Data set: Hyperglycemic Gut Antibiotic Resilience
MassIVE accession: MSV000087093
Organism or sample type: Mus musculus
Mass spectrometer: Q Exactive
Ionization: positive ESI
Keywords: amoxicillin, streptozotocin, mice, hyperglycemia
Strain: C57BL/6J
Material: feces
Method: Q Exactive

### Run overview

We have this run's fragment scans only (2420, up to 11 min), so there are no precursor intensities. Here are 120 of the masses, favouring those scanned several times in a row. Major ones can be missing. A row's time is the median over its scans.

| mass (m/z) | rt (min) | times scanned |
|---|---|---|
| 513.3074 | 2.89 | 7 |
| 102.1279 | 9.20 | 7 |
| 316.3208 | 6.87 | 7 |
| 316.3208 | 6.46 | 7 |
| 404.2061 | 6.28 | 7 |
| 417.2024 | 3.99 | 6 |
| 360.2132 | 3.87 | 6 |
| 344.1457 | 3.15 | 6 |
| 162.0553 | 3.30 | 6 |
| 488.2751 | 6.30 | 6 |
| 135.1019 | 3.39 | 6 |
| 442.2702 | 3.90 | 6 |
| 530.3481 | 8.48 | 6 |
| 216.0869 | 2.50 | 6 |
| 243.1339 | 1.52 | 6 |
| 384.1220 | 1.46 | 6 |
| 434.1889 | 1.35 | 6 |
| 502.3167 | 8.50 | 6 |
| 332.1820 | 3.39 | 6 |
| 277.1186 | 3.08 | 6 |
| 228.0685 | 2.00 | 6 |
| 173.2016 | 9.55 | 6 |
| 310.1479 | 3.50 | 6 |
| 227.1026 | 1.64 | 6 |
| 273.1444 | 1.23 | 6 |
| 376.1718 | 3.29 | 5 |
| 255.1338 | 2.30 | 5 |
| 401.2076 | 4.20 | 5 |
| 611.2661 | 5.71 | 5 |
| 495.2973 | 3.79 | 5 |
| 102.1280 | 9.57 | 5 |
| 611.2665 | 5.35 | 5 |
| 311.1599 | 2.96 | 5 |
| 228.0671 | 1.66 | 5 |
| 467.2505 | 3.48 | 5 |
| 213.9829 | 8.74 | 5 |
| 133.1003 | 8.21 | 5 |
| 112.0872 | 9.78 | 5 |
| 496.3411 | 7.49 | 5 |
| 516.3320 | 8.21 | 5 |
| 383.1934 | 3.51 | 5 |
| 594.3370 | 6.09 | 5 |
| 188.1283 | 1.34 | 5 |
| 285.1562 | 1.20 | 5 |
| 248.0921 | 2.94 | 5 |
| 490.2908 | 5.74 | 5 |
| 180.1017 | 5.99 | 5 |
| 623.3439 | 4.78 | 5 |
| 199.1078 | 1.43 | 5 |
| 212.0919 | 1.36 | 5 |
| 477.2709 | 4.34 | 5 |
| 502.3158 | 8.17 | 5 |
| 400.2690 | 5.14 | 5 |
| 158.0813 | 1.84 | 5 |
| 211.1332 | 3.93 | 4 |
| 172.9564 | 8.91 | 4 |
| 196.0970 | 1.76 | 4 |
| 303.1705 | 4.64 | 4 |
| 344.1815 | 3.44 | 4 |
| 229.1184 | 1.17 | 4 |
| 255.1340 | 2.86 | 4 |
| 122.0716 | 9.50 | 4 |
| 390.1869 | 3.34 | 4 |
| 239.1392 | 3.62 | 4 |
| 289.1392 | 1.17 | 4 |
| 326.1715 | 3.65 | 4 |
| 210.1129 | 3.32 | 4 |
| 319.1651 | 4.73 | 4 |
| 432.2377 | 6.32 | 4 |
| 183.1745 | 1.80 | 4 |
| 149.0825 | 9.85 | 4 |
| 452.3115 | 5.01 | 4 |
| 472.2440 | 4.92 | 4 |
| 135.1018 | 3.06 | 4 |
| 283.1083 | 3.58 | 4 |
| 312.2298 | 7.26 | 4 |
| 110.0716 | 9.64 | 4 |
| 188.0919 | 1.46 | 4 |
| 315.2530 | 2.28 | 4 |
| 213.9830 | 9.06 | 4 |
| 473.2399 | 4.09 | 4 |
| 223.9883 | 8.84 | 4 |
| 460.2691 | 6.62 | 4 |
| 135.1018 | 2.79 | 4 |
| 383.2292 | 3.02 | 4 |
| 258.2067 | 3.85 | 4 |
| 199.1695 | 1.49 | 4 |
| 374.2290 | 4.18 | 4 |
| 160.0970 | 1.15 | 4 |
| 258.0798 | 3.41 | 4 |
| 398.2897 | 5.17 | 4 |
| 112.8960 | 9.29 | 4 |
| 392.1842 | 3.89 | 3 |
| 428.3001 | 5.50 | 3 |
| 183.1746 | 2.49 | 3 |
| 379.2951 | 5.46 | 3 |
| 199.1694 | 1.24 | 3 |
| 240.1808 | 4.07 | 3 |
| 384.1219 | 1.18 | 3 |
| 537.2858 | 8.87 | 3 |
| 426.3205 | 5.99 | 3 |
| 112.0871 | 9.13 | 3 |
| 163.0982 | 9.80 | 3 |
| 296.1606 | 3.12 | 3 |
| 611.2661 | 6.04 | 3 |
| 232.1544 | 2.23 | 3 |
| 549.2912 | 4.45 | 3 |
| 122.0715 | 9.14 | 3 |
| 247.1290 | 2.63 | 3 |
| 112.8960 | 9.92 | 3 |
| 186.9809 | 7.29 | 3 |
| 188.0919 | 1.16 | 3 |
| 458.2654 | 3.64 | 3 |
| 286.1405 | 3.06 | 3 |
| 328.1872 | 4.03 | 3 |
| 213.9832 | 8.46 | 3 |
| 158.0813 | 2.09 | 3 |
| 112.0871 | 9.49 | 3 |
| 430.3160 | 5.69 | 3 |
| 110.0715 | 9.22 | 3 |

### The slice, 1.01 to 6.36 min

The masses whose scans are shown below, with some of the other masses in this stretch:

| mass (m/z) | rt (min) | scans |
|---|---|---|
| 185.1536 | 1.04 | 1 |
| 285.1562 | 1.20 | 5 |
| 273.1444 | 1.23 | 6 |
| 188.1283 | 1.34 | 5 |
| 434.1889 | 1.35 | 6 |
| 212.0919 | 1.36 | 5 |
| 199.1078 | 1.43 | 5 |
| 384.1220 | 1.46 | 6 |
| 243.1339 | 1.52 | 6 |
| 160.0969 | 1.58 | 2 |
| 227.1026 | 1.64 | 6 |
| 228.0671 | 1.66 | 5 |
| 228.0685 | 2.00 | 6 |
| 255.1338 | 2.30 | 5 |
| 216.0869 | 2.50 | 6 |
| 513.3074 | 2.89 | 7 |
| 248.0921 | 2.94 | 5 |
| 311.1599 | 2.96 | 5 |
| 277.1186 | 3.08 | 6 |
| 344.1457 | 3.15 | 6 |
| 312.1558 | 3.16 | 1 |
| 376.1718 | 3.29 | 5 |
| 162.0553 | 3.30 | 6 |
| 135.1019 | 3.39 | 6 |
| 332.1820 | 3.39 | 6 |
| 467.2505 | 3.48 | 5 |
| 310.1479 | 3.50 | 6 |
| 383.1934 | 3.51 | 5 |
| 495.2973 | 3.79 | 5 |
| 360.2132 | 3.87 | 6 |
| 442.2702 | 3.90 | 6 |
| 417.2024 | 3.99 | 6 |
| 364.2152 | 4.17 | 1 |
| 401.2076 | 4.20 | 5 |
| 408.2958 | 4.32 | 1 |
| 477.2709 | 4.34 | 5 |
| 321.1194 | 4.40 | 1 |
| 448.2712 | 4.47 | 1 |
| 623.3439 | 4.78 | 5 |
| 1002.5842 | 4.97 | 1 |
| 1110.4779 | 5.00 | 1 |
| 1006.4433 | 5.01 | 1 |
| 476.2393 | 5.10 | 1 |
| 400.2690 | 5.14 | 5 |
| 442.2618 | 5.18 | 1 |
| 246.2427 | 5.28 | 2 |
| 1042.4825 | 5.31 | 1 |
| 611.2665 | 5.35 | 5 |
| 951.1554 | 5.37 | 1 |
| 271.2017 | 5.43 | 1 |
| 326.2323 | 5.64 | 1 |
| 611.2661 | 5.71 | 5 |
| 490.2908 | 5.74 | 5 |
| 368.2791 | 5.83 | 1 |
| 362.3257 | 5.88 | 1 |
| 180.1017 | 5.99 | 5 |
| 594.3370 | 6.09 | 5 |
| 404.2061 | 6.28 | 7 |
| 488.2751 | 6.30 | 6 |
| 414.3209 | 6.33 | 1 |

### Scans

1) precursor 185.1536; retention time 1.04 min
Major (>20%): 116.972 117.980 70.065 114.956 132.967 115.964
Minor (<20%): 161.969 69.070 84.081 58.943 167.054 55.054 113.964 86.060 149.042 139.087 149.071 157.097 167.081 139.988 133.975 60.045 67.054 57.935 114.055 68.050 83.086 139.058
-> Likely inorganic or metal-containing ion. Confidence 0.80.

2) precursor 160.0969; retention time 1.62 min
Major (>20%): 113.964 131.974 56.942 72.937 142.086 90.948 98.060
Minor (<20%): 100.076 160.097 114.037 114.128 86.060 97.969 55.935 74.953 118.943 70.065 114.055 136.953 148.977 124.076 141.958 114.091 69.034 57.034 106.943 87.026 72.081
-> Likely formula C7H13NO3 ([M+H]+, ion C7H14NO3+). Some main peaks are unassigned, so the spectrum may be mixed.

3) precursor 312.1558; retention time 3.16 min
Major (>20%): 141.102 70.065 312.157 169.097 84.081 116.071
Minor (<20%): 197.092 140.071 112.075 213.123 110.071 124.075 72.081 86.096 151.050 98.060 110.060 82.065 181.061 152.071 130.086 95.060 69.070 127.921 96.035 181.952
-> Likely formula C14H21N3O5 ([M+H]+, ion C14H22N3O5+). Confidence 0.84.
Assigned peaks:
  70.065 C4H8N+
  72.081 C4H10N+
  82.065 C5H8N+
  84.081 C5H10N+
  86.096 C5H12N+
  98.060 C5H8NO+
  110.060 C6H8NO+
  110.071 C5H8N3+
  112.075 C6H10NO+
  116.071 C5H10NO2+
  124.075 C7H10NO+
  140.071 C7H10NO2+
  141.102 C7H13N2O+
  151.050 C7H7N2O2+
  169.097 C8H13N2O2+
  181.061 C8H9N2O3+
  197.092 C9H13N2O3+
  213.123 C10H17N2O3+ loss of C4H5NO2
  312.157 C14H22N3O5+ (precursor)

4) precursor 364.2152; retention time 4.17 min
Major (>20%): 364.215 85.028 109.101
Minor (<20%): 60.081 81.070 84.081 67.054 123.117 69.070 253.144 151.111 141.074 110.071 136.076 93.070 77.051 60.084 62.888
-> Low-mass fragments fit 136.076 C8H10NO+, 123.117 C9H15+, 109.101 C8H13+, 85.028 C4H5O2+, 84.081 C5H10N+, 81.070 C6H9+, 69.070 C5H9+, 67.054 C5H7+, 60.081 C3H10N+. Commonly read as 85.028 (the acylcarnitine marker), though other structures fit. Formula candidates: C17H34NO5S+ 0.46.

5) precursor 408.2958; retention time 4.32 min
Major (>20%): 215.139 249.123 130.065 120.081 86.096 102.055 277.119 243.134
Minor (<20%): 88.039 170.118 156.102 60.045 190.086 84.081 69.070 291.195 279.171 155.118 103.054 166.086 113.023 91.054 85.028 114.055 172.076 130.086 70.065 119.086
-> Low-mass fragments fit 170.118 C9H16NO2+, 156.102 C8H14NO2+, 155.118 C8H15N2O+, 130.065 C9H8N+, 120.081 C8H10N+, 119.086 C9H11+, 114.055 C5H8NO2+, 113.023 C5H5O3+, 103.054 C8H7+, 102.055 C4H8NO2+, 91.054 C7H7+, 88.039 C3H6NO2+, 86.096 C5H12N+, 85.028 C4H5O2+, 84.081 C5H10N+, 70.065 C4H8N+, 69.070 C5H9+, 60.045 C2H6NO+. Commonly read as 130.065 (indole methylene), 120.081 (phenylalanine immonium), 86.096 (leucine or isoleucine immonium), though other structures fit.

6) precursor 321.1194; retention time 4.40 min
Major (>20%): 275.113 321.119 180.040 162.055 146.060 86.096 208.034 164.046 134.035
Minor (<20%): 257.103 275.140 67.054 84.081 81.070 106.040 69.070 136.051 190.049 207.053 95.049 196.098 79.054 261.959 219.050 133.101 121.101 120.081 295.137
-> Likely formula C14H16N4O5 ([M+H]+, ion C14H17N4O5+). Confidence 0.84. Class: Carboxylic acids and derivatives.
Assigned peaks:
  67.054 C5H7+
  69.070 C5H9+
  79.054 C6H7+
  81.070 C6H9+
  84.081 C5H10N+
  86.096 C5H12N+
  95.049 C6H7O+
  106.040 C5H4N3+
  120.081 C8H10N+
  121.101 C9H13+
  133.101 C10H13+
  134.035 C6H4N3O+
  136.051 C6H6N3O+
  146.060 C9H8NO+
  162.055 C9H8NO2+
  164.046 C7H6N3O2+
  180.040 C7H6N3O3+
  190.049 C10H8NO3+
  196.098 C10H14NO3+
  208.034 C8H6N3O4+
  219.050 C9H7N4O3+
  257.103 C13H13N4O2+ loss of CH2O2 + H2O
  275.113 C13H15N4O3+ loss of CH2O2
  321.119 C14H17N4O5+ (precursor)

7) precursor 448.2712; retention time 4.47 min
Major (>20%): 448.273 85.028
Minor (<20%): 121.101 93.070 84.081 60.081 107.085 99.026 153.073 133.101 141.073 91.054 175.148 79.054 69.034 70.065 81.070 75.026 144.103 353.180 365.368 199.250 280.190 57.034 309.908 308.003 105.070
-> Low-mass fragments fit 133.101 C10H13+, 121.101 C9H13+, 107.085 C8H11+, 105.070 C8H9+, 93.070 C7H9+, 91.054 C7H7+, 85.028 C4H5O2+, 84.081 C5H10N+, 81.070 C6H9+, 79.054 C6H7+, 70.065 C4H8N+, 69.034 C4H5O+, 60.081 C3H10N+, 57.034 C3H5O+. Commonly read as 85.028 (the acylcarnitine marker), 84.081 (lysine or pipecolate immonium), though other structures fit. Formula candidates: C22H42NO6S+ 0.23.

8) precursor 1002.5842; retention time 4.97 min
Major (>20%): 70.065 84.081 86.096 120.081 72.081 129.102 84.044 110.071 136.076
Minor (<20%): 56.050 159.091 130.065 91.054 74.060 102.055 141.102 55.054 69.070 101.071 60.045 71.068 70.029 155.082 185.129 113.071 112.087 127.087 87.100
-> Low-mass fragments fit 159.091 C10H11N2+, 136.076 C8H10NO+, 130.065 C9H8N+, 129.102 C6H13N2O+, 120.081 C8H10N+, 102.055 C4H8NO2+, 101.071 C4H9N2O+, 91.054 C7H7+, 86.096 C5H12N+, 84.081 C5H10N+, 84.044 C4H6NO+, 74.060 C3H8NO+, 72.081 C4H10N+, 70.065 C4H8N+, 69.070 C5H9+, 56.050 C3H6N+, 55.054 C4H7+. Commonly read as 136.076 (tyrosine immonium), 120.081 (phenylalanine immonium), 86.096 (leucine or isoleucine immonium), though other structures fit.

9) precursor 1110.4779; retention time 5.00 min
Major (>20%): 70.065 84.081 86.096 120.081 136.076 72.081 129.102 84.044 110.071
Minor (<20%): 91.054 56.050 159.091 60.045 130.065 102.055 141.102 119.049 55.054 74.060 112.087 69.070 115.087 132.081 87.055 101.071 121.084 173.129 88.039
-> Low-mass fragments fit 159.091 C10H11N2+, 136.076 C8H10NO+, 132.081 C9H10N+, 130.065 C9H8N+, 120.081 C8H10N+, 115.087 C5H11N2O+, 112.087 C5H10N3+, 102.055 C4H8NO2+, 101.071 C4H9N2O+, 91.054 C7H7+, 87.055 C3H7N2O+, 86.096 C5H12N+, 84.081 C5H10N+, 84.044 C4H6NO+, 74.060 C3H8NO+, 72.081 C4H10N+, 70.065 C4H8N+, 69.070 C5H9+, 60.045 C2H6NO+, 56.050 C3H6N+, 55.054 C4H7+. Commonly read as 136.076 (tyrosine immonium), 120.081 (phenylalanine immonium), 91.054 (benzyl or tropylium), though other structures fit.

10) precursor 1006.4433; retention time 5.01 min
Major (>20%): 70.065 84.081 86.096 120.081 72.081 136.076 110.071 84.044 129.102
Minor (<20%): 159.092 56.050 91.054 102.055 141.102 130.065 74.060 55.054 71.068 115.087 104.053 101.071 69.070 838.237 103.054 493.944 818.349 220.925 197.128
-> Low-mass fragments fit 159.092 C10H11N2+, 130.065 C9H8N+, 129.102 C6H13N2O+, 120.081 C8H10N+, 115.087 C5H11N2O+, 110.071 C5H8N3+, 103.054 C8H7+, 102.055 C4H8NO2+, 101.071 C4H9N2O+, 91.054 C7H7+, 86.096 C5H12N+, 84.081 C5H10N+, 84.044 C4H6NO+, 74.060 C3H8NO+, 72.081 C4H10N+, 70.065 C4H8N+, 69.070 C5H9+, 56.050 C3H6N+, 55.054 C4H7+. Commonly read as 120.081 (phenylalanine immonium), 110.071 (histidine immonium), 86.096 (leucine or isoleucine immonium), though other structures fit.

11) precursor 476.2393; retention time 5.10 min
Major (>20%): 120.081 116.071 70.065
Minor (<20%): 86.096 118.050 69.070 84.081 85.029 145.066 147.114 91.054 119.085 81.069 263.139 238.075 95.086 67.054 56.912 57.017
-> Composition C24H34N3O7+; not identified further. Confidence 1.00. Class: Carboxylic acids and derivatives.
Assigned peaks:
  69.070 C5H9+
  70.065 C4H8N+
  86.096 C5H12N+
  116.071 C5H10NO2+
  118.050 C4H8NO3+
  120.081 C8H10N+

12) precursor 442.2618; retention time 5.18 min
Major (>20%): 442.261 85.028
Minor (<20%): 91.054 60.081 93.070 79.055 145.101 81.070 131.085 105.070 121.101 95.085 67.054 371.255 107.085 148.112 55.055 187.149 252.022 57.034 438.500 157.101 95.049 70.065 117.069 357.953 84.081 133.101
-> Formula candidates: C23H40NO5S+ 0.65. If right, neutral C23H39NO5S, [M+H]+. Assuming C23H40NO5S+: assigned ions: 187.149 C14H19+, 157.101 C12H13+, 148.112 C10H14N+, 145.101 C11H13+, 133.101 C10H13+, 131.085 C10H11+, 121.101 C9H13+, 117.069 C9H9+, 107.085 C8H11+, 105.070 C8H9+, 95.085 C7H11+, 95.049 C6H7O+, 93.070 C7H9+, 91.054 C7H7+, 85.028 C4H5O2+, 84.081 C5H10N+, 81.070 C6H9+, 79.055 C6H7+, 70.065 C4H8N+, 67.054 C5H7+, 60.081 C3H10N+, 57.034 C3H5O+, 55.055 C4H7+.

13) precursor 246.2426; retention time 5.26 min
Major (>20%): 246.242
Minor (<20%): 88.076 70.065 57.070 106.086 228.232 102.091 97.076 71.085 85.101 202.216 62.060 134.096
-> Composition C14H32NO2+; not identified further. Confidence 1.00.
Assigned peaks:
  57.070 C4H9+
  71.085 C5H11+
  85.101 C6H13+
  202.216 C12H28NO+ loss of C2H4O
  228.232 C14H30NO+ loss of H2O
  246.242 C14H32NO2+ (precursor)

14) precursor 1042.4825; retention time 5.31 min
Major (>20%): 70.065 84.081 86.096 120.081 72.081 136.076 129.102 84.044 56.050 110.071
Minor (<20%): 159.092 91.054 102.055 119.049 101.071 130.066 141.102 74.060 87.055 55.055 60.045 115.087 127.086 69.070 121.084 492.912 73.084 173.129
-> Composition C48H77NNaO22+; not identified further. This ion alone may not settle the call. Confidence 0.90.
Assigned peaks:
  55.055 C4H7+
  56.050 C3H6N+
  60.045 C2H6NO+
  69.070 C5H9+
  70.065 C4H8N+
  72.081 C4H10N+
  74.060 C3H8NO+
  84.044 C4H6NO+
  84.081 C5H10N+
  86.096 C5H12N+
  91.054 C7H7+
  102.055 C4H8NO2+
  119.049 C8H7O+
  120.081 C8H10N+
  130.066 C9H8N+
  136.076 C8H10NO+

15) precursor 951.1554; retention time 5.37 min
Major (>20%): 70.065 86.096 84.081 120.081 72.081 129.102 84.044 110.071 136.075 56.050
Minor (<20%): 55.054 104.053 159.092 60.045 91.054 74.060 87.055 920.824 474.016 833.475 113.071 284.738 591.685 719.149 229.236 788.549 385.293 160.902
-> Low-mass fragments fit 159.092 C10H11N2+, 120.081 C8H10N+, 113.071 C5H9N2O+, 110.071 C5H8N3+, 91.054 C7H7+, 87.055 C3H7N2O+, 86.096 C5H12N+, 84.081 C5H10N+, 84.044 C4H6NO+, 74.060 C3H8NO+, 72.081 C4H10N+, 70.065 C4H8N+, 60.045 C2H6NO+, 56.050 C3H6N+, 55.054 C4H7+. Commonly read as 120.081 (phenylalanine immonium), 110.071 (histidine immonium), 86.096 (leucine or isoleucine immonium), though other structures fit.

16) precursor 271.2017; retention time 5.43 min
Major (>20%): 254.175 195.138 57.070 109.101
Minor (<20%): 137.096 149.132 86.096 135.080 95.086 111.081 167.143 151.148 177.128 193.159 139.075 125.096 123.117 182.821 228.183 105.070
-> Likely formula C14H23NO3 ([M+NH4]+, ion C14H27N2O3+). Confidence 0.73.
Assigned peaks:
  57.070 C4H9+
  86.096 C5H12N+
  95.086 C7H11+
  105.070 C8H9+
  109.101 C8H13+
  111.081 C7H11O+
  123.117 C9H15+
  125.096 C8H13O+
  135.080 C9H11O+
  137.096 C9H13O+
  139.075 C8H11O2+
  149.132 C11H17+
  151.148 C11H19+
  167.143 C11H19O+
  177.128 C12H17O+
  193.159 C13H21O+ loss of CH6N2O2
  195.138 C12H19O2+ loss of C2H8N2O
  254.175 C14H24NO3+ loss of NH3

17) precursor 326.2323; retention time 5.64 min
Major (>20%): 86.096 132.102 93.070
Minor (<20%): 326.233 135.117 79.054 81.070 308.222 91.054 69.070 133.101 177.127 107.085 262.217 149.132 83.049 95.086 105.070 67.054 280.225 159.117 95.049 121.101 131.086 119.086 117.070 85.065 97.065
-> Level 3: related to the [M+H]+ ion of 3-hydroxylauroyl leucine, CCCCCCCCCC(O)CC(=O)NC(CC(C)C)C(=O)O, with -H4 (-4.0313 Da). That gives C18H31NO4 ([M+H]+). Likely change: four fewer hydrogens (two more double bonds or rings). The formula is firmer than the structure.
Assigned peaks:
  67.054 C5H7+
  69.070 C5H9+
  79.054 C6H7+
  81.070 C6H9+
  86.096 C5H12N+
  91.054 C7H7+
  93.070 C7H9+
  95.086 C7H11+
  97.065 C6H9O+
  107.085 C8H11+
  117.070 C9H9+
  121.101 C9H13+
  132.102 C6H14NO2+
  159.117 C12H15+
  177.127 C12H17O+
  262.217 C17H28NO+ loss of CH2O2 + H2O
  308.222 C18H30NO3+ loss of H2O
  326.233 C18H32NO4+ (precursor)

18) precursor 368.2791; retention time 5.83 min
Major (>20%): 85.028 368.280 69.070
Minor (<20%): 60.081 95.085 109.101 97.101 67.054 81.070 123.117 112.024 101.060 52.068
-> Composition C21H38NO4+; not identified further. Confidence 1.00. Class: Fatty Acyls.
Assigned peaks:
  60.081 C3H10N+
  67.054 C5H7+
  69.070 C5H9+
  81.070 C6H9+
  85.028 C4H5O2+
  95.085 C7H11+
  97.101 C7H13+
  101.060 C5H9O2+
  109.101 C8H13+
  123.117 C9H15+
  368.280 C21H38NO4+ (precursor)

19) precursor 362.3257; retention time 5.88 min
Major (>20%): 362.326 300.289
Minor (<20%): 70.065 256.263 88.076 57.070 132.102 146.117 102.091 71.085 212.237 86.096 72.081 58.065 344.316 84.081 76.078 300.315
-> Composition C20H44NO4+; not identified further. Confidence 1.00. Class: Organonitrogen compounds.
Assigned peaks:
  57.070 C4H9+
  58.065 C3H8N+
  70.065 C4H8N+
  71.085 C5H11+
  72.081 C4H10N+
  84.081 C5H10N+
  86.096 C5H12N+
  88.076 C4H10NO+
  102.091 C5H12NO+
  132.102 C6H14NO2+
  146.117 C7H16NO2+
  212.237 C14H30N+
  256.263 C16H34NO+
  300.289 C18H38NO2+ loss of C2H6O2
  344.316 C20H42NO3+ loss of H2O
  362.326 C20H44NO4+ (precursor)

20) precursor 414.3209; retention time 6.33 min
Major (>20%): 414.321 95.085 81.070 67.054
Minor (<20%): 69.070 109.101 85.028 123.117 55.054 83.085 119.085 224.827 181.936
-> Composition C23H44NO5+; not identified further. Confidence 1.00.
Assigned peaks:
  55.054 C4H7+
  67.054 C5H7+
  69.070 C5H9+
  81.070 C6H9+
  83.085 C6H11+
  85.028 C4H5O2+
  95.085 C7H11+
  109.101 C8H13+
  119.085 C9H11+
  123.117 C9H15+
  414.321 C23H44NO5+ (precursor)

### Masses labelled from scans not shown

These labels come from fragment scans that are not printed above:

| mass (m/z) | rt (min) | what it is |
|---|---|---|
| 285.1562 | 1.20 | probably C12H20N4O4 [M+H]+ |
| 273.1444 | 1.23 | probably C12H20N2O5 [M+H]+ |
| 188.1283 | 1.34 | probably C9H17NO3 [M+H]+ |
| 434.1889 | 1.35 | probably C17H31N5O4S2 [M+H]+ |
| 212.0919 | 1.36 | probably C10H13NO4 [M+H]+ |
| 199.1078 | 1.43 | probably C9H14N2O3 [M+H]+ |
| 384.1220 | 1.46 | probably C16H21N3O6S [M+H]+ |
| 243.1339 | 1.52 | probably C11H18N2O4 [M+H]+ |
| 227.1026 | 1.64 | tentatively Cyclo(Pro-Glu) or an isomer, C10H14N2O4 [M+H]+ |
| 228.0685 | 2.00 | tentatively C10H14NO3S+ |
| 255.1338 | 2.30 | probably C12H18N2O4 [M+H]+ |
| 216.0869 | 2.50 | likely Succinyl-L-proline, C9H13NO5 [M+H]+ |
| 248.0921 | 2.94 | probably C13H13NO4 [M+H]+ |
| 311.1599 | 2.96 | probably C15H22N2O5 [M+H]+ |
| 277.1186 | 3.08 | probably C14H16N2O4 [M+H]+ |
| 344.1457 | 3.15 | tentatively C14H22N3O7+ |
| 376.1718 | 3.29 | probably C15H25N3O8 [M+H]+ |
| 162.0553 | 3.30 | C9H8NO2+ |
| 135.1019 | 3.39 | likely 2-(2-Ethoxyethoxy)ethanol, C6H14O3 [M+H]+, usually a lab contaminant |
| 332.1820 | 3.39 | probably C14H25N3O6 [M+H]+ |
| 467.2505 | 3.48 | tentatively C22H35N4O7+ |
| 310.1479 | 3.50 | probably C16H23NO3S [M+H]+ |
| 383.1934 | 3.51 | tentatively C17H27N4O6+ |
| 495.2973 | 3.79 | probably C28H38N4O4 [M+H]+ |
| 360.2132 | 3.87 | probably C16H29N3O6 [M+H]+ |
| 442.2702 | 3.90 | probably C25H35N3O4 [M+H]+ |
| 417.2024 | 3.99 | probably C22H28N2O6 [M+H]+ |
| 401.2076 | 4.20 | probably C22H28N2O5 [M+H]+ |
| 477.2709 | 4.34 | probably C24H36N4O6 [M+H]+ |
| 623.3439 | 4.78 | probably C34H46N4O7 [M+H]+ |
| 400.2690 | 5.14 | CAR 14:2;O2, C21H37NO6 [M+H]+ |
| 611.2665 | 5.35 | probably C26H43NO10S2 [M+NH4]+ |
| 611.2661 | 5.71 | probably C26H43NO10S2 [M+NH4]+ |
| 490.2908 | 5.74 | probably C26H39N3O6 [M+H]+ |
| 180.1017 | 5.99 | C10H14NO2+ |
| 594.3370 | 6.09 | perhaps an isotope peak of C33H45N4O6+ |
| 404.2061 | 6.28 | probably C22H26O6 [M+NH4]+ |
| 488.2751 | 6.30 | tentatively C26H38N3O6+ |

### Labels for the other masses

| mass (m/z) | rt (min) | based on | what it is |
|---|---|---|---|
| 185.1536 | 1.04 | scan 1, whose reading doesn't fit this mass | unknown |
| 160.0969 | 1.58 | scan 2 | probably C7H13NO3 [M+H]+ (the spectrum may be mixed) |
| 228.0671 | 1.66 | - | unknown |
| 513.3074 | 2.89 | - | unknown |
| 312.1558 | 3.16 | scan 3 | probably C14H21N3O5 [M+H]+ |
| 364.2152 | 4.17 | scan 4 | unknown |
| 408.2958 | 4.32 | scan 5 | unknown |
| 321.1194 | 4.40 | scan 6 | probably C14H16N4O5 [M+H]+ |
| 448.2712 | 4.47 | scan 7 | unknown |
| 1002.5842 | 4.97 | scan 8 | unknown |
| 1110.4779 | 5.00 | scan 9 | unknown |
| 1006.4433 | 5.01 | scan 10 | unknown |
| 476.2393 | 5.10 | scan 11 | C24H34N3O7+ |
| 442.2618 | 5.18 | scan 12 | unknown |
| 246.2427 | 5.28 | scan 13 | C14H32NO2+ |
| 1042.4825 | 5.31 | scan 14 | probably C48H77NNaO22+ |
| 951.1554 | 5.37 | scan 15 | unknown |
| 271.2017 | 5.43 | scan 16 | probably C14H23NO3 [M+NH4]+ |
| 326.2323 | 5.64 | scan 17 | probably C18H31NO4 [M+H]+ |
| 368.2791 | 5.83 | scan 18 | C21H38NO4+ |
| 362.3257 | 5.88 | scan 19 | C20H44NO4+ |
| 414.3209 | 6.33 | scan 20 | C23H44NO5+ |